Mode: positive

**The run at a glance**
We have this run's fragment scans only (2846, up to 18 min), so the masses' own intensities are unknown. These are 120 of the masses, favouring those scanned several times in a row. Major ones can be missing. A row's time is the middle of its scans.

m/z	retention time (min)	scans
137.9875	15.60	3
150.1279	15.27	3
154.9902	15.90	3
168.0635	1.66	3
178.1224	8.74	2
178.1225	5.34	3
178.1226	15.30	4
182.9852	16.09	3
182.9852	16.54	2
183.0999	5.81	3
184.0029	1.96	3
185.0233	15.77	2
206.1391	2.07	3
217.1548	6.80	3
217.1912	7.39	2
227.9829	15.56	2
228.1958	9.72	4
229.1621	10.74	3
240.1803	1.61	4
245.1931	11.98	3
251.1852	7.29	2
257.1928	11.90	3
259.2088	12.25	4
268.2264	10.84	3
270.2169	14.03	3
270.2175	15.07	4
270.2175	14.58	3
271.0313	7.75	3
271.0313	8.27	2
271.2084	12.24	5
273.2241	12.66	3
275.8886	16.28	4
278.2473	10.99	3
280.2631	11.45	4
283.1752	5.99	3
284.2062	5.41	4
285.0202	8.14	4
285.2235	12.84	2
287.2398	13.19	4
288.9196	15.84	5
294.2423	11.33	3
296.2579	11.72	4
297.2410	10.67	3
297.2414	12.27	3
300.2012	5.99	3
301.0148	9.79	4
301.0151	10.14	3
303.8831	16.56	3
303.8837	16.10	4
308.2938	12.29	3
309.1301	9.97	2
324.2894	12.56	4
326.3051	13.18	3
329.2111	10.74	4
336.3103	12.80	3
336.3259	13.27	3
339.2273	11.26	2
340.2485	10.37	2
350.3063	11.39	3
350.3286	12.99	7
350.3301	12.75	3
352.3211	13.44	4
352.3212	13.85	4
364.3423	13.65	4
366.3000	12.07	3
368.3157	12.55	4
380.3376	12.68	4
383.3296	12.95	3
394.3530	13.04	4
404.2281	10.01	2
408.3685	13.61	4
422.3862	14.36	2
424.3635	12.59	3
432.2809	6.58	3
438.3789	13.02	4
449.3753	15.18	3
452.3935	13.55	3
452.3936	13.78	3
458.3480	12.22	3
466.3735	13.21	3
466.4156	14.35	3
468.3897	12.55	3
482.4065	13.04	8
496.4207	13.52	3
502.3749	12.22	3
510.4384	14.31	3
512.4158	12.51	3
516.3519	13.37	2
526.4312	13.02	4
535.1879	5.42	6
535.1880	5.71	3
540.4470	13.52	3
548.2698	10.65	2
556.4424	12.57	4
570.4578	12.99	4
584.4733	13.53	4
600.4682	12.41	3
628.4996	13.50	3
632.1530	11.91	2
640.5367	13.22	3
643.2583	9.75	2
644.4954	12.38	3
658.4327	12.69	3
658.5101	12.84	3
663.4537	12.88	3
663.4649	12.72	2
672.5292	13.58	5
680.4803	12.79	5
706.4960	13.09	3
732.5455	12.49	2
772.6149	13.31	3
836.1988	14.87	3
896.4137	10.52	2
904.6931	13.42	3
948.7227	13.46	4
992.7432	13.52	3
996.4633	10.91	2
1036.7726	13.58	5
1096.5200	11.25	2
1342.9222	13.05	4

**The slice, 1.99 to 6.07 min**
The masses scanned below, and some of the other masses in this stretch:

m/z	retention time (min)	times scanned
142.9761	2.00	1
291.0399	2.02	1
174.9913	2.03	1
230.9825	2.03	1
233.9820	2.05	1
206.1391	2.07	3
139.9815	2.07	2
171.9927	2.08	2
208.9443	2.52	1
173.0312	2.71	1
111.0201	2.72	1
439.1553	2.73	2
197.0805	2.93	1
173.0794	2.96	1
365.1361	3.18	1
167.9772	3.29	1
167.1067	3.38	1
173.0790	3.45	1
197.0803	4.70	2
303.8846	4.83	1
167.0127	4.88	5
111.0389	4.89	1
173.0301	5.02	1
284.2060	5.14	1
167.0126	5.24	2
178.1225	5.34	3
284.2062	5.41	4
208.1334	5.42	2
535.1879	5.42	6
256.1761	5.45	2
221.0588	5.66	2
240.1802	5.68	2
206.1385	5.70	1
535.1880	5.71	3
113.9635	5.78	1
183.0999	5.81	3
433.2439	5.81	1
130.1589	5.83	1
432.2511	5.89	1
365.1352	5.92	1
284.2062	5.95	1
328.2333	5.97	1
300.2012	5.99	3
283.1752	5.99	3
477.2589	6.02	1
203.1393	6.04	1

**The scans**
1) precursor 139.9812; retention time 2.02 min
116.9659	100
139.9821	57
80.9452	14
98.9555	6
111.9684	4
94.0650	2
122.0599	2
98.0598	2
Likely inorganic or metal-containing ion. Confidence 0.80.

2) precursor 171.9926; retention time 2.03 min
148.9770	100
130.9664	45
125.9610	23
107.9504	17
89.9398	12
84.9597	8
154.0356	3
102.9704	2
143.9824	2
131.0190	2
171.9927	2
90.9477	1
Likely inorganic or metal-containing ion. Confidence 0.80.

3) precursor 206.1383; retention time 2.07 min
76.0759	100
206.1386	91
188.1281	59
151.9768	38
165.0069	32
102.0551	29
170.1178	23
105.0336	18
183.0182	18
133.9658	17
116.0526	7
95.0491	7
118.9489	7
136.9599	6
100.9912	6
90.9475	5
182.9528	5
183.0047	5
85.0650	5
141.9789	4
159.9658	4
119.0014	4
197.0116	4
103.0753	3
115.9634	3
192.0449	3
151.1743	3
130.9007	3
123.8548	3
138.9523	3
Tentatively Dexpanthenol, CC(C)(CO)C(O)C(=O)NCCCO (C9H19NO4, [M+H]+). Confidence 0.58.
Peak formulas, by exact mass: 206.1386 = C9H20NO4+ precursor; 188.1281 = C9H18NO3+ loss of H2O; 170.1178 = C9H16NO2+ loss of 2 H2O; 105.0336 = C7H5O+; 102.0551 = C4H8NO2+ loss of C5H12O2; 95.0491 = C6H7O+; 85.0650 = C5H9O+ loss of C4H11NO3; 76.0759 = C3H10NO+ loss of C6H10O3
Chance of each structure for C9H19NO4 [M+H]+: 0.58 Dexpanthenol, CC(C)(CO)C(O)C(=O)NCCCO; 0.42 something else

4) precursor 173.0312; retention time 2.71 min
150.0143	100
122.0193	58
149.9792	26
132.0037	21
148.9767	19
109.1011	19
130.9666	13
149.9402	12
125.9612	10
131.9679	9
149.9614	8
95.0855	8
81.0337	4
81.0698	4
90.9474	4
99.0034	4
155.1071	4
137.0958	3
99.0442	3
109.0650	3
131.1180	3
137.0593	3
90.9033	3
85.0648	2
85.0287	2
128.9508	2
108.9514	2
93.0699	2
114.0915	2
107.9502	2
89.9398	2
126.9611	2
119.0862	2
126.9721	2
Unassigned.

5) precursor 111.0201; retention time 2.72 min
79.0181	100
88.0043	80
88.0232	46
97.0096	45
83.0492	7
No confident match or formula.

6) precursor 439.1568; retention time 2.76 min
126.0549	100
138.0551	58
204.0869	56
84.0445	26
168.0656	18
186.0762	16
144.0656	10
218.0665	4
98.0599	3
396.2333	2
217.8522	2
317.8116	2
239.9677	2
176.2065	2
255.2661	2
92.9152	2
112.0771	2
Ion C16H27N2O12+, likely [M+H]+ of C16H26N2O12; structure open. Confidence 0.98. Class: Organooxygen compounds.
Peak formulas, by exact mass: 218.0665 = C8H12NO6+; 204.0869 = C8H14NO5+; 186.0762 = C8H12NO4+; 168.0656 = C8H10NO3+; 144.0656 = C6H10NO3+; 138.0551 = C7H8NO2+; 126.0549 = C6H8NO2+; 84.0445 = C4H6NO+

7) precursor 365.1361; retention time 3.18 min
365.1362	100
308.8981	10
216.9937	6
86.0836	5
Composition C20H22NaO5+; not identified further. This ion alone may not settle the call.

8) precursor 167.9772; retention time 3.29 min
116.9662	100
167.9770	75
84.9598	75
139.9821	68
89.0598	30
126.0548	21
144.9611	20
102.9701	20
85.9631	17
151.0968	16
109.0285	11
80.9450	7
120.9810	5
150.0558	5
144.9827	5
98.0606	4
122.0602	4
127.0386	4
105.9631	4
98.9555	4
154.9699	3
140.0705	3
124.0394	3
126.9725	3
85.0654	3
Likely inorganic or metal-containing ion. Confidence 0.80.

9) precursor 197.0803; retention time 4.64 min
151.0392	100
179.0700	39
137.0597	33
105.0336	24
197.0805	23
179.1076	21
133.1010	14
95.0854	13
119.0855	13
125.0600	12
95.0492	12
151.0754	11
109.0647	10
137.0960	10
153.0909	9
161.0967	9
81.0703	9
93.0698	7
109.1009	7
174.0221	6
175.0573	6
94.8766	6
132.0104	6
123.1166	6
Ion C10H13O4+, likely [M+H]+ of C10H12O4; structure open. Confidence 0.96. Class: Phenols.
Peak formulas, by exact mass: 197.0805 = C10H13O4+ precursor; 179.0700 = C10H11O3+ loss of H2O; 153.0909 = C9H13O2+ loss of CO2; 151.0754 = C9H11O2+ loss of CH2O2; 151.0392 = C8H7O3+ loss of C2H6O; 137.0597 = C8H9O2+ loss of C2H4O2; 125.0600 = C7H9O2+ loss of C3H4O2; 119.0855 = C9H11+ loss of CH2O4; 109.1009 = C8H13+ loss of C2O4; 109.0647 = C7H9O+ loss of C3H4O3; 105.0336 = C7H5O+ loss of C3H8O3; 95.0854 = C7H11+ loss of C3H2O4; 95.0492 = C6H7O+ loss of C4H6O3; 93.0698 = C7H9+ loss of C3H4O4; 81.0703 = C6H9+ loss of C4H4O4

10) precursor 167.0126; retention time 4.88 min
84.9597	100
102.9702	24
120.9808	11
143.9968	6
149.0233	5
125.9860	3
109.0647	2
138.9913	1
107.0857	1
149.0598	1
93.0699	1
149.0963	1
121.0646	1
Likely inorganic or metal-containing ion. Confidence 0.80.

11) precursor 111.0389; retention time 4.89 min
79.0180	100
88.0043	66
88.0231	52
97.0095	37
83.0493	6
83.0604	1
No confident match or formula.

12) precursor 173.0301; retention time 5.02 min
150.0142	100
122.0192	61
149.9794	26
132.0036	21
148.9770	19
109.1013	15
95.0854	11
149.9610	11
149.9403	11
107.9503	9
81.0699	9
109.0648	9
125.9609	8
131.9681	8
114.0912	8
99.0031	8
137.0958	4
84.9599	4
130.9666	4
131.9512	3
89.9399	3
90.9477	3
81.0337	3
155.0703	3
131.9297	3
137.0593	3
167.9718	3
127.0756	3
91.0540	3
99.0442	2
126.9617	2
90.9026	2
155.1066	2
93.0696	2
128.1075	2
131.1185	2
Unknown.

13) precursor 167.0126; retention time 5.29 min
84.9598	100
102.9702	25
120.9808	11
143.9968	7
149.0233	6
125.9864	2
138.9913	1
Likely inorganic or metal-containing ion. Confidence 0.80.

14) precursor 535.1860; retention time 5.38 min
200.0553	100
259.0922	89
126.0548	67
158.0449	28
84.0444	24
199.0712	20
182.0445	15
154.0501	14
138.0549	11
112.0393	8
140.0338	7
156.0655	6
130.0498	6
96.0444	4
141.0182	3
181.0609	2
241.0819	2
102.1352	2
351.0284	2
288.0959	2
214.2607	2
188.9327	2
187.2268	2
Tentatively CC(=O)NC1C(O)OC(C(=O)O)C(OC2OC(C(=O)O)C(O)C(NC(C)=O)C2NC(C)=O)C1NC(C)=O (C20H30N4O13, [M+H]+). Confidence 0.61. Class: Carboxylic acids and derivatives.
Peak formulas, by exact mass: 259.0922 = C10H15N2O6+; 200.0553 = C8H10NO5+; 199.0712 = C8H11N2O4+; 182.0445 = C8H8NO4+; 158.0449 = C6H8NO4+; 156.0655 = C7H10NO3+; 154.0501 = C7H8NO3+; 140.0338 = C6H6NO3+; 138.0549 = C7H8NO2+; 130.0498 = C5H8NO3+; 126.0548 = C6H8NO2+; 112.0393 = C5H6NO2+; 84.0444 = C4H6NO+
Chance of each structure for C20H30N4O13 [M+H]+: 0.61 CC(=O)NC1C(O)OC(C(=O)O)C(OC2OC(C(=O)O)C(O)C(NC(C)=O)C2NC(C)=O)C1NC(C)=O; 0.39 something else

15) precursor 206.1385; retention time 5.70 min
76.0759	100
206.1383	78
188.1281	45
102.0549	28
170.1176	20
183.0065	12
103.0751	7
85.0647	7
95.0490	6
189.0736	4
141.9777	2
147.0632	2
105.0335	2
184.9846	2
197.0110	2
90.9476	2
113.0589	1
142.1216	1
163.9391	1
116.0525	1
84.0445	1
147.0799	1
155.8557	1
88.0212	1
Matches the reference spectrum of Dexpanthenol. Formula C9H19NO4, ion [M+H]+, structure CC(C)(CO)C(O)C(=O)NCCCO.
Peak formulas, by exact mass: 206.1383 = C9H20NO4+ precursor; 188.1281 = C9H18NO3+ loss of H2O; 170.1176 = C9H16NO2+ loss of 2 H2O; 113.0589 = C6H9O2+; 103.0751 = C5H11O2+ (*C(O)C(C)(C)CO); 102.0549 = C4H8NO2+ (*C(=O)NCCCO); 95.0490 = C6H7O+; 85.0647 = C5H9O+ loss of C4H11NO3; 84.0445 = C4H6NO+; 76.0759 = C3H10NO+ loss of C6H10O3

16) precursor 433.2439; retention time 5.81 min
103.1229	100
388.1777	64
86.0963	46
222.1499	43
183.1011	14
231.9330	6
Fragments with one fitting formula: 103.1229 C5H15N2+, 86.0963 C5H12N+.

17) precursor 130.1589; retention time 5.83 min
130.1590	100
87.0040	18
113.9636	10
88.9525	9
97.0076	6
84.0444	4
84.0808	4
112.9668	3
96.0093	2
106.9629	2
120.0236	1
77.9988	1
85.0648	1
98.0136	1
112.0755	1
Ion formula probably C8H20N+. May be an in-source fragment.

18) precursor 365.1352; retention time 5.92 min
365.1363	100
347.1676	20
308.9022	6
Composition C20H22NaO5+; not identified further. This ion alone may not settle the call.

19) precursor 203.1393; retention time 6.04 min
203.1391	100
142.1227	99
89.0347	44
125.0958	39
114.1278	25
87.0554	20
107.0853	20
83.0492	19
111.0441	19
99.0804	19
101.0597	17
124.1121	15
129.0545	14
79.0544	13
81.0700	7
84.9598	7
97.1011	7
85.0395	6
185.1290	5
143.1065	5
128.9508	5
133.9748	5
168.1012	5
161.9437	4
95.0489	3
Ion C9H19N2O3+, likely [M+H]+ of C9H18N2O3; structure open. Confidence 0.79.
Peak formulas, by exact mass: 203.1391 = C9H19N2O3+ precursor; 185.1290 = C9H17N2O2+ loss of H2O; 168.1012 = C9H14NO2+ loss of H2O + NH3; 143.1065 = C8H15O2+ loss of CH4N2O; 142.1227 = C8H16NO+ loss of CH3NO2; 129.0545 = C6H9O3+ loss of C3H10N2; 125.0958 = C8H13O+ loss of CH6N2O2; 124.1121 = C8H14N+ loss of CH5NO3; 114.1278 = C7H16N+ loss of C2H3NO3; 111.0441 = C6H7O2+; 107.0853 = C8H11+; 101.0597 = C5H9O2+ loss of C4H10N2O; 99.0804 = C6H11O+ loss of C3H8N2O2; 97.1011 = C7H13+ loss of C2H6N2O3; 89.0347 = C2H5N2O2+ loss of C7H14O; 87.0554 = C3H7N2O+ loss of C6H12O2; 85.0395 = C3H5N2O+ loss of C6H14O2; 83.0492 = C5H7O+ loss of C4H12N2O2; 81.0700 = C6H9+ loss of C3H10N2O3; 79.0544 = C6H7+

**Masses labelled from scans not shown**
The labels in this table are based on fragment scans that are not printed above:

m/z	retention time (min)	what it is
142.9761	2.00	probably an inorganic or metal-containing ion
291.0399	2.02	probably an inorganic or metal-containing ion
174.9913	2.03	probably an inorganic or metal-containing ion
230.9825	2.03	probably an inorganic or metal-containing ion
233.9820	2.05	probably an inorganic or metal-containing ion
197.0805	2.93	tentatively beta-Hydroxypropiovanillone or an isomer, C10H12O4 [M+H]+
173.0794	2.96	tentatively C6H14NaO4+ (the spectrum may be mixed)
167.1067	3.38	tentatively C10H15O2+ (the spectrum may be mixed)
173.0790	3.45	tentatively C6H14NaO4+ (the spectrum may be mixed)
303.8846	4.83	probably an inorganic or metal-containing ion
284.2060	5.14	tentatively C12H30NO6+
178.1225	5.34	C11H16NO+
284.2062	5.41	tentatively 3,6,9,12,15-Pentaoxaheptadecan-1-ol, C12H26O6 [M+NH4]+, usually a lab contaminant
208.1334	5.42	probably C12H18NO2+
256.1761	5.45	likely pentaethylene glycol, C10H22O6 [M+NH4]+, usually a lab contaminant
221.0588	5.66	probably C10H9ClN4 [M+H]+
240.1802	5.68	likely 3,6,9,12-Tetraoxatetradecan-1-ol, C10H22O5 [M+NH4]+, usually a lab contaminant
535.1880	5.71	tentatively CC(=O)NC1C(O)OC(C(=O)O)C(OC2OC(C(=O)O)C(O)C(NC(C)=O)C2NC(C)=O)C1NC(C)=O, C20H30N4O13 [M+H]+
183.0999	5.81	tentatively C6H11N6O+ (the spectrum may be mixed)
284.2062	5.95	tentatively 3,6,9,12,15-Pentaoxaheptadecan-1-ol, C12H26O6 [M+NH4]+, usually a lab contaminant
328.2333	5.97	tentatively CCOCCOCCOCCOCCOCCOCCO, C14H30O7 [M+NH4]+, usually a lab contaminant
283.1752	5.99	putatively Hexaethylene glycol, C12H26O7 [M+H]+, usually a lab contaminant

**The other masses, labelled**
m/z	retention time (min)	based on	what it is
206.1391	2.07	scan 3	tentatively Dexpanthenol, C9H19NO4 [M+H]+
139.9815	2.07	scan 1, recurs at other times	probably an inorganic or metal-containing ion (perhaps background, or a peak's tail)
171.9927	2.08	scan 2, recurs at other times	probably an inorganic or metal-containing ion (perhaps background, or a peak's tail)
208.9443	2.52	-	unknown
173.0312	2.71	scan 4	unknown
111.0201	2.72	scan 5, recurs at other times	unknown (perhaps background, or a peak's tail)
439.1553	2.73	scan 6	probably C16H26N2O12 [M+H]+
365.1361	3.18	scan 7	probably C20H22NaO5+
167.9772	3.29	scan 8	probably an inorganic or metal-containing ion
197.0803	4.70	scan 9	probably C10H12O4 [M+H]+
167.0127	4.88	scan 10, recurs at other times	probably an inorganic or metal-containing ion (perhaps background, or a peak's tail)
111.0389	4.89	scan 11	unknown
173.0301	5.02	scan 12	unknown
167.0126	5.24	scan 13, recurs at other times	probably an inorganic or metal-containing ion (perhaps background, or a peak's tail)
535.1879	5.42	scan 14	tentatively CC(=O)NC1C(O)OC(C(=O)O)C(OC2OC(C(=O)O)C(O)C(NC(C)=O)C2NC(C)=O)C1NC(C)=O, C20H30N4O13 [M+H]+
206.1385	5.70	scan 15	putatively Dexpanthenol, C9H19NO4 [M+H]+
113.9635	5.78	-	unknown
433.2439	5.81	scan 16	unknown
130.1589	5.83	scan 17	tentatively C8H20N+
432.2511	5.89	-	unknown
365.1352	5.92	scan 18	probably C20H22NaO5+
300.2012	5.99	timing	probably [M+NH4]+ of the molecule that gives 283.1752 (putatively Hexaethylene glycol), usually a lab contaminant
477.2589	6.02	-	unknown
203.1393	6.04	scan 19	probably C9H18N2O3 [M+H]+

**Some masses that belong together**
- At 5.99 min, 2 masses probably come from one molecule, putatively Hexaethylene glycol (C12H26O7), usually a lab contaminant: 283.1752 [M+H]+ and 300.2012 [M+NH4]+.